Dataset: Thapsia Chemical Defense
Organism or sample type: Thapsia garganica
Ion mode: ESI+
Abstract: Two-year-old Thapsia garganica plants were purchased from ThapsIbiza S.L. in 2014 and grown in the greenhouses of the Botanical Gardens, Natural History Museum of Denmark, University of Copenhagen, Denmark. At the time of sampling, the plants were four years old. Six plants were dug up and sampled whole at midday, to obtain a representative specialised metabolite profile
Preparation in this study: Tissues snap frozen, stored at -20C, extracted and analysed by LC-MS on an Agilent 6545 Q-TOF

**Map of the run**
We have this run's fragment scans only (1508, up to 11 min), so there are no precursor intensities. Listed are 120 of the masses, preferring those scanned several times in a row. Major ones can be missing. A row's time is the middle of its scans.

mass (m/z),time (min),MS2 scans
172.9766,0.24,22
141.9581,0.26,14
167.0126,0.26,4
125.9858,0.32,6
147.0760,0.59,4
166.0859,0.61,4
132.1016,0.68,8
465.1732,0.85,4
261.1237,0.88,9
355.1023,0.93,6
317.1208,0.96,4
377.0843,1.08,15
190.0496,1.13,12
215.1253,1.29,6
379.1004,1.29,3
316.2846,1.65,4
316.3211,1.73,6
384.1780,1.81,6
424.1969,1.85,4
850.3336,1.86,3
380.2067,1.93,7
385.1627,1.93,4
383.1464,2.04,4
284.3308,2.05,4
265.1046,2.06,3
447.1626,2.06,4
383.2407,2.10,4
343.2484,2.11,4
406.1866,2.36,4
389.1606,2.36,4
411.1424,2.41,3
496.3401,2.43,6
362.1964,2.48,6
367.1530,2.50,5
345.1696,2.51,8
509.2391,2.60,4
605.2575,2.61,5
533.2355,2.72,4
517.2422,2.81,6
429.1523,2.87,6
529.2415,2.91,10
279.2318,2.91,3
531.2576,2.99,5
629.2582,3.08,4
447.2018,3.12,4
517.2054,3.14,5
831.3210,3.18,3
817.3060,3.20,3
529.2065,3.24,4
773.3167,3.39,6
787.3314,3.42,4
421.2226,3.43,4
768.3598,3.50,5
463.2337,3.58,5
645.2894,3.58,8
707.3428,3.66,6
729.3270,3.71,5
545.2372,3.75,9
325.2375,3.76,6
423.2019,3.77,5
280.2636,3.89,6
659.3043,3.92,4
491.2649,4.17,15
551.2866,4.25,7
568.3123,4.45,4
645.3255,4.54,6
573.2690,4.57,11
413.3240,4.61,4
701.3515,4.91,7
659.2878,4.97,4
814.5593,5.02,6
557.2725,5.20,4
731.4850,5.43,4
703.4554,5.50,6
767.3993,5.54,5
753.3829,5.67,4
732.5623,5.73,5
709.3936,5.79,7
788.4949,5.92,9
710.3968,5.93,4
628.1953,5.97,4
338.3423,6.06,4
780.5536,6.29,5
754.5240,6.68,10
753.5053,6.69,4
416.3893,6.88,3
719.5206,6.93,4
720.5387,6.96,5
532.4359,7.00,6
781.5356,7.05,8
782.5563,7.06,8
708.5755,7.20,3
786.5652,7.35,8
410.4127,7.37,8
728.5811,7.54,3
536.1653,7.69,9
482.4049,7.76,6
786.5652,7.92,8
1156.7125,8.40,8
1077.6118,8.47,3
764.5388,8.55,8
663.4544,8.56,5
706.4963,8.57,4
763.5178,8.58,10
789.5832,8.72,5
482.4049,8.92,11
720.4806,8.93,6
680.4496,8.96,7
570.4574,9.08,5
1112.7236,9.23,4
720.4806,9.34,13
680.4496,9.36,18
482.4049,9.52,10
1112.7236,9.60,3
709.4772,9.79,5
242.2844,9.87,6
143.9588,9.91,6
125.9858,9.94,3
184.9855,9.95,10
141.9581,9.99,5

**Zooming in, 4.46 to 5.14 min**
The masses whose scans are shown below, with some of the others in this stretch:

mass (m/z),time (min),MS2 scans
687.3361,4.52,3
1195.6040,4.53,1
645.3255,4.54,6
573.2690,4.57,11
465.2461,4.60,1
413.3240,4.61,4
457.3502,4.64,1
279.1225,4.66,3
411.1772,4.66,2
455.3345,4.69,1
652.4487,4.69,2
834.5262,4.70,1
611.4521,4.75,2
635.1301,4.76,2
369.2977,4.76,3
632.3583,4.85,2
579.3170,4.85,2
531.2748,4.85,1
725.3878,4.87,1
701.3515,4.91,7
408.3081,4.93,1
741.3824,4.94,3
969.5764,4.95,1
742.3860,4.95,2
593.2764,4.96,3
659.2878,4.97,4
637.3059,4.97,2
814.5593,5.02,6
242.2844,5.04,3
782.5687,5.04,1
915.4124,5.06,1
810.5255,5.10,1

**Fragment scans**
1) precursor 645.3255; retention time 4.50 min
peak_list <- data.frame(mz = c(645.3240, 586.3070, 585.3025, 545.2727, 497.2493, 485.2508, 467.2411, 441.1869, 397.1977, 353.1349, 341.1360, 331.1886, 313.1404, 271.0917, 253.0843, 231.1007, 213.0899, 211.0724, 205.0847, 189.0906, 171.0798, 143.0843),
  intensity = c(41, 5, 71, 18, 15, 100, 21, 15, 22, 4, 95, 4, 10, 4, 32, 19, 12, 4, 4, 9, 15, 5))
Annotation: Assigned ions: 497.2493 C27H38NaO7+, 467.2411 C26H36NaO6+, 231.1007 C14H15O3+, 171.0798 C12H11O+. C33H50NaO11+; most likely C33H50O11 as [M+Na]+. No structure assigned. Class: Carboxylic acids and derivatives.
Chance of each structure for C33H50O11 [M+Na]+:
  CC=C(C)C(=O)OC1C(C)=C2C(C1OC(=O)CCCCCCC)C(C)(OC(C)=O)CC(OC(=O)CCC)C1(O)CC(O)OC21 (in silico), p=6%
  CC=C(C)C(=O)OC1C(C)=C2C(C1OC(=O)CCCCCCC)C(C)(OC(C)=O)CC(OC(=O)CCC)C1(O)C(O)COC21 (in silico), p=4%
  none of these, p=90%

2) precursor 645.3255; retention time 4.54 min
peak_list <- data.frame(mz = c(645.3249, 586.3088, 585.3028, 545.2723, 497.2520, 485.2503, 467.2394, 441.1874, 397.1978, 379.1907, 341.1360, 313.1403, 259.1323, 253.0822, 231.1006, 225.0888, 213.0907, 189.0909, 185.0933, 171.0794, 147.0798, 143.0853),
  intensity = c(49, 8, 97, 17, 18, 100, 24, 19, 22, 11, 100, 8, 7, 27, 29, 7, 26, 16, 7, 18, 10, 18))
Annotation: Assigned product ions: 253.0822 C14H14NaO3+, 231.1006 C14H15O3+. C33H50NaO11+; most likely C33H50O11 as [M+Na]+. No structure assigned. Class: Carboxylic acids and derivatives.
Chance of each structure for C33H50O11 [M+Na]+:
  CC=C(C)C(=O)OC1C(C)=C2C(C1OC(=O)CCCCCCC)C(C)(OC(C)=O)CC(OC(=O)CCC)C1(O)CC(O)OC21 (in silico), p=6%
  CC=C(C)C(=O)OC1C(C)=C2C(C1OC(=O)CCCCCCC)C(C)(OC(C)=O)CC(OC(=O)CCC)C1(O)C(O)COC21 (in silico), p=4%
  none of these, p=90%

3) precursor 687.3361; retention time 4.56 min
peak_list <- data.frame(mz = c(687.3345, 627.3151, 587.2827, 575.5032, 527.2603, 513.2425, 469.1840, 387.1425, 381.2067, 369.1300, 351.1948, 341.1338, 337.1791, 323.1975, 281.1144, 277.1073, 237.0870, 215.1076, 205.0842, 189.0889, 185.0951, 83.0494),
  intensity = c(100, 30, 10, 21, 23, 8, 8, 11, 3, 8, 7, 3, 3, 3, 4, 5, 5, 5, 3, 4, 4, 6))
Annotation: Fragments: 513.2425 C27H38NaO8+, 469.1840 C24H30NaO8+, 351.1948 C23H27O3+. C35H52NaO12+; most likely C35H52O12 as [M+Na]+. No structure assigned. Class: Carboxylic acids and derivatives.
Chance of each structure for C35H52O12 [M+Na]+:
  CC=C(C)C(=O)OC1C(C)=C2C(C1OC(=O)CCCCCCC)C(C)(OC(C)=O)CC(OC(=O)C(C)CC)C1(O)C2OC(=O)C1(C)O, p=9%
  CC=C(C)C(=O)OC1C(C)=C2C(C1OC(=O)CCCCC(C)CC)C(C)(OC(C)=O)CC(OC(=O)CCC)C1(O)C2OC(=O)C1(C)O (in silico), p=8%
  CC=C(C)C(=O)OC1C(C)=C2C(C1OC(=O)CCCC(C)CC)C(C)(OC(C)=O)CC(OC(=O)C(C)CC)C1(O)C2OC(=O)C1(C)O, p=5%
  none of these, p=78%

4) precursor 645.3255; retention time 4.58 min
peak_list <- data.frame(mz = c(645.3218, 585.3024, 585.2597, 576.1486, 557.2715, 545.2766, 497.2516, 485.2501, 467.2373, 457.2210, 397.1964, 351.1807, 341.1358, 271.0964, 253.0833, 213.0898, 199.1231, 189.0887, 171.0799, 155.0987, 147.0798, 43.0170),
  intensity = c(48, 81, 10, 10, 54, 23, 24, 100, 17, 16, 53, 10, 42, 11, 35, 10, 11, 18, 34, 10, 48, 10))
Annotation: Assigned ions: 397.1964 C22H30NaO5+, 253.0833 C14H14NaO3+, 171.0799 C12H11O+, 147.0798 C10H11O+. C33H50NaO11+; most likely C33H50O11 as [M+Na]+. No structure assigned. Class: Carboxylic acids and derivatives.
Chance of each structure for C33H50O11 [M+Na]+:
  CC=C(C)C(=O)OC1C(C)=C2C(C1OC(=O)CCCCCCC)C(C)(OC(C)=O)CC(OC(=O)CCC)C1(O)CC(O)OC21 (in silico), p=6%
  CC=C(C)C(=O)OC1C(C)=C2C(C1OC(=O)CCCCCCC)C(C)(OC(C)=O)CC(OC(=O)CCC)C1(O)C(O)COC21 (in silico), p=4%
  none of these, p=90%

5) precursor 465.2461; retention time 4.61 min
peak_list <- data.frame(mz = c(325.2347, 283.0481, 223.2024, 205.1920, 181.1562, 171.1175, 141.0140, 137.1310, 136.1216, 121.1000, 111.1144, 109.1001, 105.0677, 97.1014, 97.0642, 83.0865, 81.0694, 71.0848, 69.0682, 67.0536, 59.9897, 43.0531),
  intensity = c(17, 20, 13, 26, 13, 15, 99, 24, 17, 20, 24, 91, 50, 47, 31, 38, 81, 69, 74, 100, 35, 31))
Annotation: C23H38NaO8+; most likely C23H38O8 as [M+Na]+. No structure assigned. This scan alone may not settle the call.
Chance of each structure for C23H38O8 [M+Na]+:
  O=C(O)CCC(=O)OCC1COC(=O)CCCCCCCCCCCCCCC(=O)O1 (in silico), p=15%
  none of these, p=85%

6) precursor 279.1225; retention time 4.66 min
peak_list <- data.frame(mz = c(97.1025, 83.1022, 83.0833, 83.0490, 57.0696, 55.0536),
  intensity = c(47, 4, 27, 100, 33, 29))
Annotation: Assigned product ions: 83.0490 C5H7O+, 57.0696 C4H9+, 55.0536 C4H7+. C15H19O5+; most likely C15H18O5 as [M+H]+. No structure assigned.

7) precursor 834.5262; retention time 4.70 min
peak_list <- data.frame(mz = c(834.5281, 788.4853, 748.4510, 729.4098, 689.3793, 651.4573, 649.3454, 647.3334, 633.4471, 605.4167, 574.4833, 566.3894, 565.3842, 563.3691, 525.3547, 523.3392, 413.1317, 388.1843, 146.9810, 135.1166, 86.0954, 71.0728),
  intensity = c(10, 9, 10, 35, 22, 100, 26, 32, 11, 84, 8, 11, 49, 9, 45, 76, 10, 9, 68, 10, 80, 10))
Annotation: Best ion formula, uncertain: C44H78NNaO10P+. This ion alone may not settle the call.

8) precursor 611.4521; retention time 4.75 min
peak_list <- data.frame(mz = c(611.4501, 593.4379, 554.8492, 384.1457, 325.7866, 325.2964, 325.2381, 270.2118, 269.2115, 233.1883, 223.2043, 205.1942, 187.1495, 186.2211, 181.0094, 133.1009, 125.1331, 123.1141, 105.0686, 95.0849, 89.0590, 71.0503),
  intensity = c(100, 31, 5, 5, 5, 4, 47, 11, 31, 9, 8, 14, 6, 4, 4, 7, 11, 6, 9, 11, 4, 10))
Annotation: Neutral losses: H2O to 593.4379. Low-mass fragments fit 133.1009 C10H13+, 125.1331 C9H17+, 95.0849 C7H11+, 89.0590 C4H9O2+.

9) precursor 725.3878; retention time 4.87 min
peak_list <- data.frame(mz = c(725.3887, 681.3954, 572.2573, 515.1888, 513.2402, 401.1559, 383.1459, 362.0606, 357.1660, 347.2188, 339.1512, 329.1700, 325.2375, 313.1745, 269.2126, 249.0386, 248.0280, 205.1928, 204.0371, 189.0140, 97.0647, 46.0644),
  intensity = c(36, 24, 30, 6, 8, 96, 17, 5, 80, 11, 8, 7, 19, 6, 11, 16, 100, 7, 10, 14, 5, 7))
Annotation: Neutral losses: CO2 to 681.3954. Low-mass fragments fit 46.0644 C2H8N+.

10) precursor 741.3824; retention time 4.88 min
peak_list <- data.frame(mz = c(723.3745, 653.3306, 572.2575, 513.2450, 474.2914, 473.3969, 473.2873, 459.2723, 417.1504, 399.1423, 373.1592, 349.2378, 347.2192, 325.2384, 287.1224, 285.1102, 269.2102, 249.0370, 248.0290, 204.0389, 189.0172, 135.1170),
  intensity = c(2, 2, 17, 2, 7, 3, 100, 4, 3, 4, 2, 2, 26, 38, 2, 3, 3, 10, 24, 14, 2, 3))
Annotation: Ranked ion formulas (unconfirmed): C34H62O15P+ 0.53. Top candidate: [M+H]+ of C34H61O15P.

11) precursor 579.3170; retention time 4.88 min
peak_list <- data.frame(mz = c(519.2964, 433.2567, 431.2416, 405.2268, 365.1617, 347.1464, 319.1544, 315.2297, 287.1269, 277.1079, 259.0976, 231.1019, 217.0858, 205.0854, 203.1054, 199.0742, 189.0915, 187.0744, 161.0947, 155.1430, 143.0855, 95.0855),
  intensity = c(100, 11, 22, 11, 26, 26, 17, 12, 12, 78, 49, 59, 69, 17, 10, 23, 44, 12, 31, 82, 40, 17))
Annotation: Neutral losses: C2H4O2 to 519.2964, C6H10O4 to 433.2567. Fragment formulas: 519.2964 C29H43O8+, 155.1430 C10H19O+. C31H47O10+; most likely C31H46O10 as [M+H]+. No structure assigned.

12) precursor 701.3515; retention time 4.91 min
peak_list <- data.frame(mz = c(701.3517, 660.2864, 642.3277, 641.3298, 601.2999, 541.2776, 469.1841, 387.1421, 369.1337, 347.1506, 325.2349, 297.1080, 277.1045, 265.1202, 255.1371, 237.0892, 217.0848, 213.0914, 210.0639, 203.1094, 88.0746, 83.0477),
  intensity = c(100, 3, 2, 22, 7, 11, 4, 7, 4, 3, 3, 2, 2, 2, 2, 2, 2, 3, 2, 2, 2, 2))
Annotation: Neutral losses: C2H4O2 to 641.3298. Assigned product ions: 469.1841 C24H30NaO8+, 297.1080 C16H18NaO4+, 255.1371 C17H19O2+, 213.0914 C14H13O2+. C36H54NaO12+; most likely C36H54O12 as [M+Na]+. No structure assigned.
Chance of each structure for C36H54O12 [M+Na]+:
  CC=C(C)C(=O)OC1C(C)=C2C(C1OC(=O)CCCCCCCCC)C(C)(OC(C)=O)CC(OC(=O)CCC)C1(O)C2OC(=O)C1(C)O (in silico), p=11%
  CC=C(C)C(=O)OC1C(C)=C2C(C1OC(=O)CCCCCCC)C(C)(OC(=O)CCC)CC(OC(=O)CCC)C1(O)C2OC(=O)C1(C)O, p=9%
  CC=C(C)C(=O)OC1C(C)=C2C(C1OC(=O)CCCCC(C)CC)C(C)(OC(C)=O)CC(OC(=O)C(C)CC)C1(O)C2OC(=O)C1(C)O, p=6%
  none of these, p=74%

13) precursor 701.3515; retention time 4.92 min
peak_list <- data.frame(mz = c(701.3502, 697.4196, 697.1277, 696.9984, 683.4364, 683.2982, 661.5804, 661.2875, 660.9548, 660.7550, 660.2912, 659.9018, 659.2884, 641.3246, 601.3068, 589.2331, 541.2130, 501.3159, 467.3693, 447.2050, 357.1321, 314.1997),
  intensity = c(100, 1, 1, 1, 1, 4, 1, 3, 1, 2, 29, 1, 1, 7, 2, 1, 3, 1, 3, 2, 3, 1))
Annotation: Best ion formula, uncertain: C36H54NaO12+.

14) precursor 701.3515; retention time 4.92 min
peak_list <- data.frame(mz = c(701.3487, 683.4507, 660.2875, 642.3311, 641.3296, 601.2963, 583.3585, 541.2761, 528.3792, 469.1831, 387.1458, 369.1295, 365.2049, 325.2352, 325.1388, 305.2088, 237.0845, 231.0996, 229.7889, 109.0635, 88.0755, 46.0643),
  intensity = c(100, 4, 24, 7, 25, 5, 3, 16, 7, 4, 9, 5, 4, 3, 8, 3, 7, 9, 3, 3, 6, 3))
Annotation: Neutral losses: C2H4O2 to 641.3296. Fragments: 369.1295 C19H22NaO6+, 325.1388 C18H22NaO4+. Best ion formula, uncertain: C36H54NaO12+.

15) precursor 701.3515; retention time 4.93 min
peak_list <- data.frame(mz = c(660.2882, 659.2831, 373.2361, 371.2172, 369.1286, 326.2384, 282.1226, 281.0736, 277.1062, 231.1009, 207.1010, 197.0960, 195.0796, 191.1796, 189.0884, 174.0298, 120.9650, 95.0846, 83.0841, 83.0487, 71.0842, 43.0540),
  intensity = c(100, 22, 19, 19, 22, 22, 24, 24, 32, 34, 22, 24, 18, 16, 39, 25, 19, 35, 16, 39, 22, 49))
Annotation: Best ion formula, uncertain: C36H54NaO12+. This scan alone may not settle the call.

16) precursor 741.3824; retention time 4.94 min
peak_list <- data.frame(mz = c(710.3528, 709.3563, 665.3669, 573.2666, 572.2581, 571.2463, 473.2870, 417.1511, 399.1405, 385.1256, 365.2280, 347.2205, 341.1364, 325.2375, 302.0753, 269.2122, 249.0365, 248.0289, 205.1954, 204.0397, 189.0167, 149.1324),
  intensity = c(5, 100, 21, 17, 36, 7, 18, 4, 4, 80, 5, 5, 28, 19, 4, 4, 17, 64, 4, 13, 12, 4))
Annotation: Neutral losses: CH4O to 709.3563. Assigned ions: 709.3563 C38H54NaO11+, 571.2463 C29H40NaO10+, 325.2375 C19H33O4+, 249.0365 C10H10NaO6+. Best ion formula, uncertain: C39H58NaO12+.

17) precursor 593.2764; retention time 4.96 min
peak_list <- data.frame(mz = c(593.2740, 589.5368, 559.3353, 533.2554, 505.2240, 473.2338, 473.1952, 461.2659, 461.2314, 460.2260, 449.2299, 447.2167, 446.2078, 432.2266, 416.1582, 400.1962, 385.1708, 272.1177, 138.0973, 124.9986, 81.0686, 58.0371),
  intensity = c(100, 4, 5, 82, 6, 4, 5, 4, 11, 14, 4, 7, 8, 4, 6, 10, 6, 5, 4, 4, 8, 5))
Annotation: Neutral losses: C2H4O2 to 533.2554, C5H8O4 to 461.2314. Fragments: 533.2554 C33H33N4O3+, 460.2260 C32H30NO2+, 81.0686 C6H9+. Best ion formula, uncertain: C35H37N4O5+.

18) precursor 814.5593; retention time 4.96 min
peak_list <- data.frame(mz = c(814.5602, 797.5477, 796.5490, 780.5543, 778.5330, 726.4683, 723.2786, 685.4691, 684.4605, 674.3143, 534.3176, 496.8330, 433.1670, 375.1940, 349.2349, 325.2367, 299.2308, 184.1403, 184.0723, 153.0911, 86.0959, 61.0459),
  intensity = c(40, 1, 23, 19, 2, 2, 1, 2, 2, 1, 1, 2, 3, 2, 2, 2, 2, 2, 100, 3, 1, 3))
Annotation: Neutral losses: H2O to 796.5490. Fragment formulas: 796.5490 C44H79NO9P+, 184.0723 C5H15NO4P+. Best ion formula, uncertain: C44H81NO10P+. Class: Glycerophospholipids.

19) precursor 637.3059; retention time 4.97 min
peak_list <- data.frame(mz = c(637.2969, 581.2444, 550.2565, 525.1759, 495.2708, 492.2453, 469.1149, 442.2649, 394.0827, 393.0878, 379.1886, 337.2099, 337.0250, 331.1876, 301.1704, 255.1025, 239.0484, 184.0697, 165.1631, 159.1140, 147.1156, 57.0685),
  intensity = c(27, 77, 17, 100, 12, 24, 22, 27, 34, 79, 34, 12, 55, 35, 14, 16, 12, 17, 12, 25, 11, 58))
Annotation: Neutral losses: C4H8 to 581.2444. Best ion formula, uncertain: C23H46N6NaO13+. This scan alone may not settle the call.
Chance of each structure for C23H46N6O13 [M+Na]+:
  Neomycin, NCC1OC(OC2C(CO)OC(OC3C(O)C(N)CC(N)C3OC3OC(CN)C(O)C(O)C3N)C2O)C(N)C(O)C1O, p=19%
  none of these, p=81%

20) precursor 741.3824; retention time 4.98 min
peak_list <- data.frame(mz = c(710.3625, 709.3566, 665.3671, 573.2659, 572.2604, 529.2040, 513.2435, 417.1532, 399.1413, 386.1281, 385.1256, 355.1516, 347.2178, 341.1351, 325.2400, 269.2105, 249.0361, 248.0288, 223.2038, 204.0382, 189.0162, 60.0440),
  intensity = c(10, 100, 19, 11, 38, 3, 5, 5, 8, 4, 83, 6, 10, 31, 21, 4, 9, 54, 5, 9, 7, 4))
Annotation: Neutral losses: CH4O to 709.3566. Fragment formulas: 709.3566 C38H54NaO11+, 347.2178 C19H32NaO4+. Best ion formula, uncertain: C39H58NaO12+.

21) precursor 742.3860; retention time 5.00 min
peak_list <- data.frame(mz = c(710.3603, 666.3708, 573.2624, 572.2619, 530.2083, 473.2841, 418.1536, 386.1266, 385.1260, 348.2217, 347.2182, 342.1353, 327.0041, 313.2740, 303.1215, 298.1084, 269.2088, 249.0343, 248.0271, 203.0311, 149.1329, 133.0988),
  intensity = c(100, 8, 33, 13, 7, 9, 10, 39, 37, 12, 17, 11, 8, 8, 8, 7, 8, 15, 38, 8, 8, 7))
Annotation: Neutral losses: CH4O to 710.3603. Low-mass fragments fit 149.1329 C11H17+.

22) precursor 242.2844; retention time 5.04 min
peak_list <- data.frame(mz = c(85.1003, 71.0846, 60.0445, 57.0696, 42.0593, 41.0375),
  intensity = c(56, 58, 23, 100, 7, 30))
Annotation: The ion is C16H36N+. Class: Organonitrogen compounds.

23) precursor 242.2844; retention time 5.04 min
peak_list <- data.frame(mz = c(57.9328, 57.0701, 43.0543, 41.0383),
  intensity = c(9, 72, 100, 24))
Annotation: Assigned product ions: 57.0701 C4H9+, 43.0543 C3H7+, 41.0383 C3H5+. The ion is C16H36N+. Class: Organonitrogen compounds.

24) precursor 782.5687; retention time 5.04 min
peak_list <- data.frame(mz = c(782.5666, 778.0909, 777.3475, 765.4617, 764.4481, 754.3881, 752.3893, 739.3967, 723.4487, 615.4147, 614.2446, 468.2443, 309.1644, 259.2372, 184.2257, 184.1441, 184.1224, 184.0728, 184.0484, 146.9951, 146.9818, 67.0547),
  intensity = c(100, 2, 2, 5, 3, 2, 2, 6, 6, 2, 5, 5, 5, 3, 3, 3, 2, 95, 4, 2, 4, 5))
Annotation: Peaks explained: 309.1644 C24H21+, 184.0728 C5H15NO4P+. C44H81NO8P+; most likely C44H80NO8P as [M+H]+. No structure assigned. Class: Glycerophospholipids.

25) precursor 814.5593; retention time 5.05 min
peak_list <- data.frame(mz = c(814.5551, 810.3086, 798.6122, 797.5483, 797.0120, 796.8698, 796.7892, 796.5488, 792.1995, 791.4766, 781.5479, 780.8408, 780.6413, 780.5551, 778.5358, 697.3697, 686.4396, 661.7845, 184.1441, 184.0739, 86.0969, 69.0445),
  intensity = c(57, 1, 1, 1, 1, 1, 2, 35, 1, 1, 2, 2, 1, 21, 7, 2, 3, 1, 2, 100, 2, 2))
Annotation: Neutral losses: H2O to 796.5488. Peaks explained: 796.5488 C44H79NO9P+, 778.5358 C44H77NO8P+, 184.0739 C5H15NO4P+. Best ion formula, uncertain: C44H81NO10P+. Class: Glycerophospholipids.

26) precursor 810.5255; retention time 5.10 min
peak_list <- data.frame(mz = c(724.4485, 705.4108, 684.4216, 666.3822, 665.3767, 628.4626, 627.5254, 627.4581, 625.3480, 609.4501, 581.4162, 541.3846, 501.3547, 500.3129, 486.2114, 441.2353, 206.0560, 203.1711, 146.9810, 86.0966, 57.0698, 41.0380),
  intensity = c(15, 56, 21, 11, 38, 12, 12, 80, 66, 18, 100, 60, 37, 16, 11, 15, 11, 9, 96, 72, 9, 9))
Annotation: Tentatively the lipid PS 36:2 (C42H78NO10P, [M+Na]+). This ion alone may not settle the call.

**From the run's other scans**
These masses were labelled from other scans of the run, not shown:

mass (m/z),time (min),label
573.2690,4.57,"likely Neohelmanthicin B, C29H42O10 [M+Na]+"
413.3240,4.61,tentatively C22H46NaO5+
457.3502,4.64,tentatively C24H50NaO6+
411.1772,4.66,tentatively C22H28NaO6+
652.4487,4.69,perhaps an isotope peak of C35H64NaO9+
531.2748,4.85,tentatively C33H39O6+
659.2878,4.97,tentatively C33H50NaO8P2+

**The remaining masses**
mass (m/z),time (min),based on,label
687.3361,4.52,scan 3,probably C35H52O12 [M+Na]+
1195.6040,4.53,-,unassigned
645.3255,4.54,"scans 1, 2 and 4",probably C33H50O11 [M+Na]+
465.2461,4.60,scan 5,probably C23H38O8 [M+Na]+
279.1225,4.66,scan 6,probably C15H18O5 [M+H]+
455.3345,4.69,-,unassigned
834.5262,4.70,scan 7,tentatively C44H78NNaO10P+
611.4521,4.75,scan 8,unassigned
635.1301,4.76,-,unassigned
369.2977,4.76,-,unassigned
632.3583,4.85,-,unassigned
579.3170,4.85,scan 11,probably C31H46O10 [M+H]+
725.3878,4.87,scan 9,unassigned
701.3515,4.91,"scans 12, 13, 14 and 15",probably C36H54O12 [M+Na]+
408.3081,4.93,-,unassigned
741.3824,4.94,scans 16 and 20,tentatively C39H58NaO12+
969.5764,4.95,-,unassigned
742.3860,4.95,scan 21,unassigned
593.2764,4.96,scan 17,tentatively C35H37N4O5+
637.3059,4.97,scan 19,tentatively C23H46N6NaO13+
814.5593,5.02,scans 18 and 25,tentatively C44H81NO10P+
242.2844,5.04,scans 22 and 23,C16H36N+
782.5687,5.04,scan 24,probably C44H80NO8P [M+H]+
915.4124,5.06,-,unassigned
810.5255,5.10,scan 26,"tentatively PS 36:2, C42H78NO10P [M+Na]+"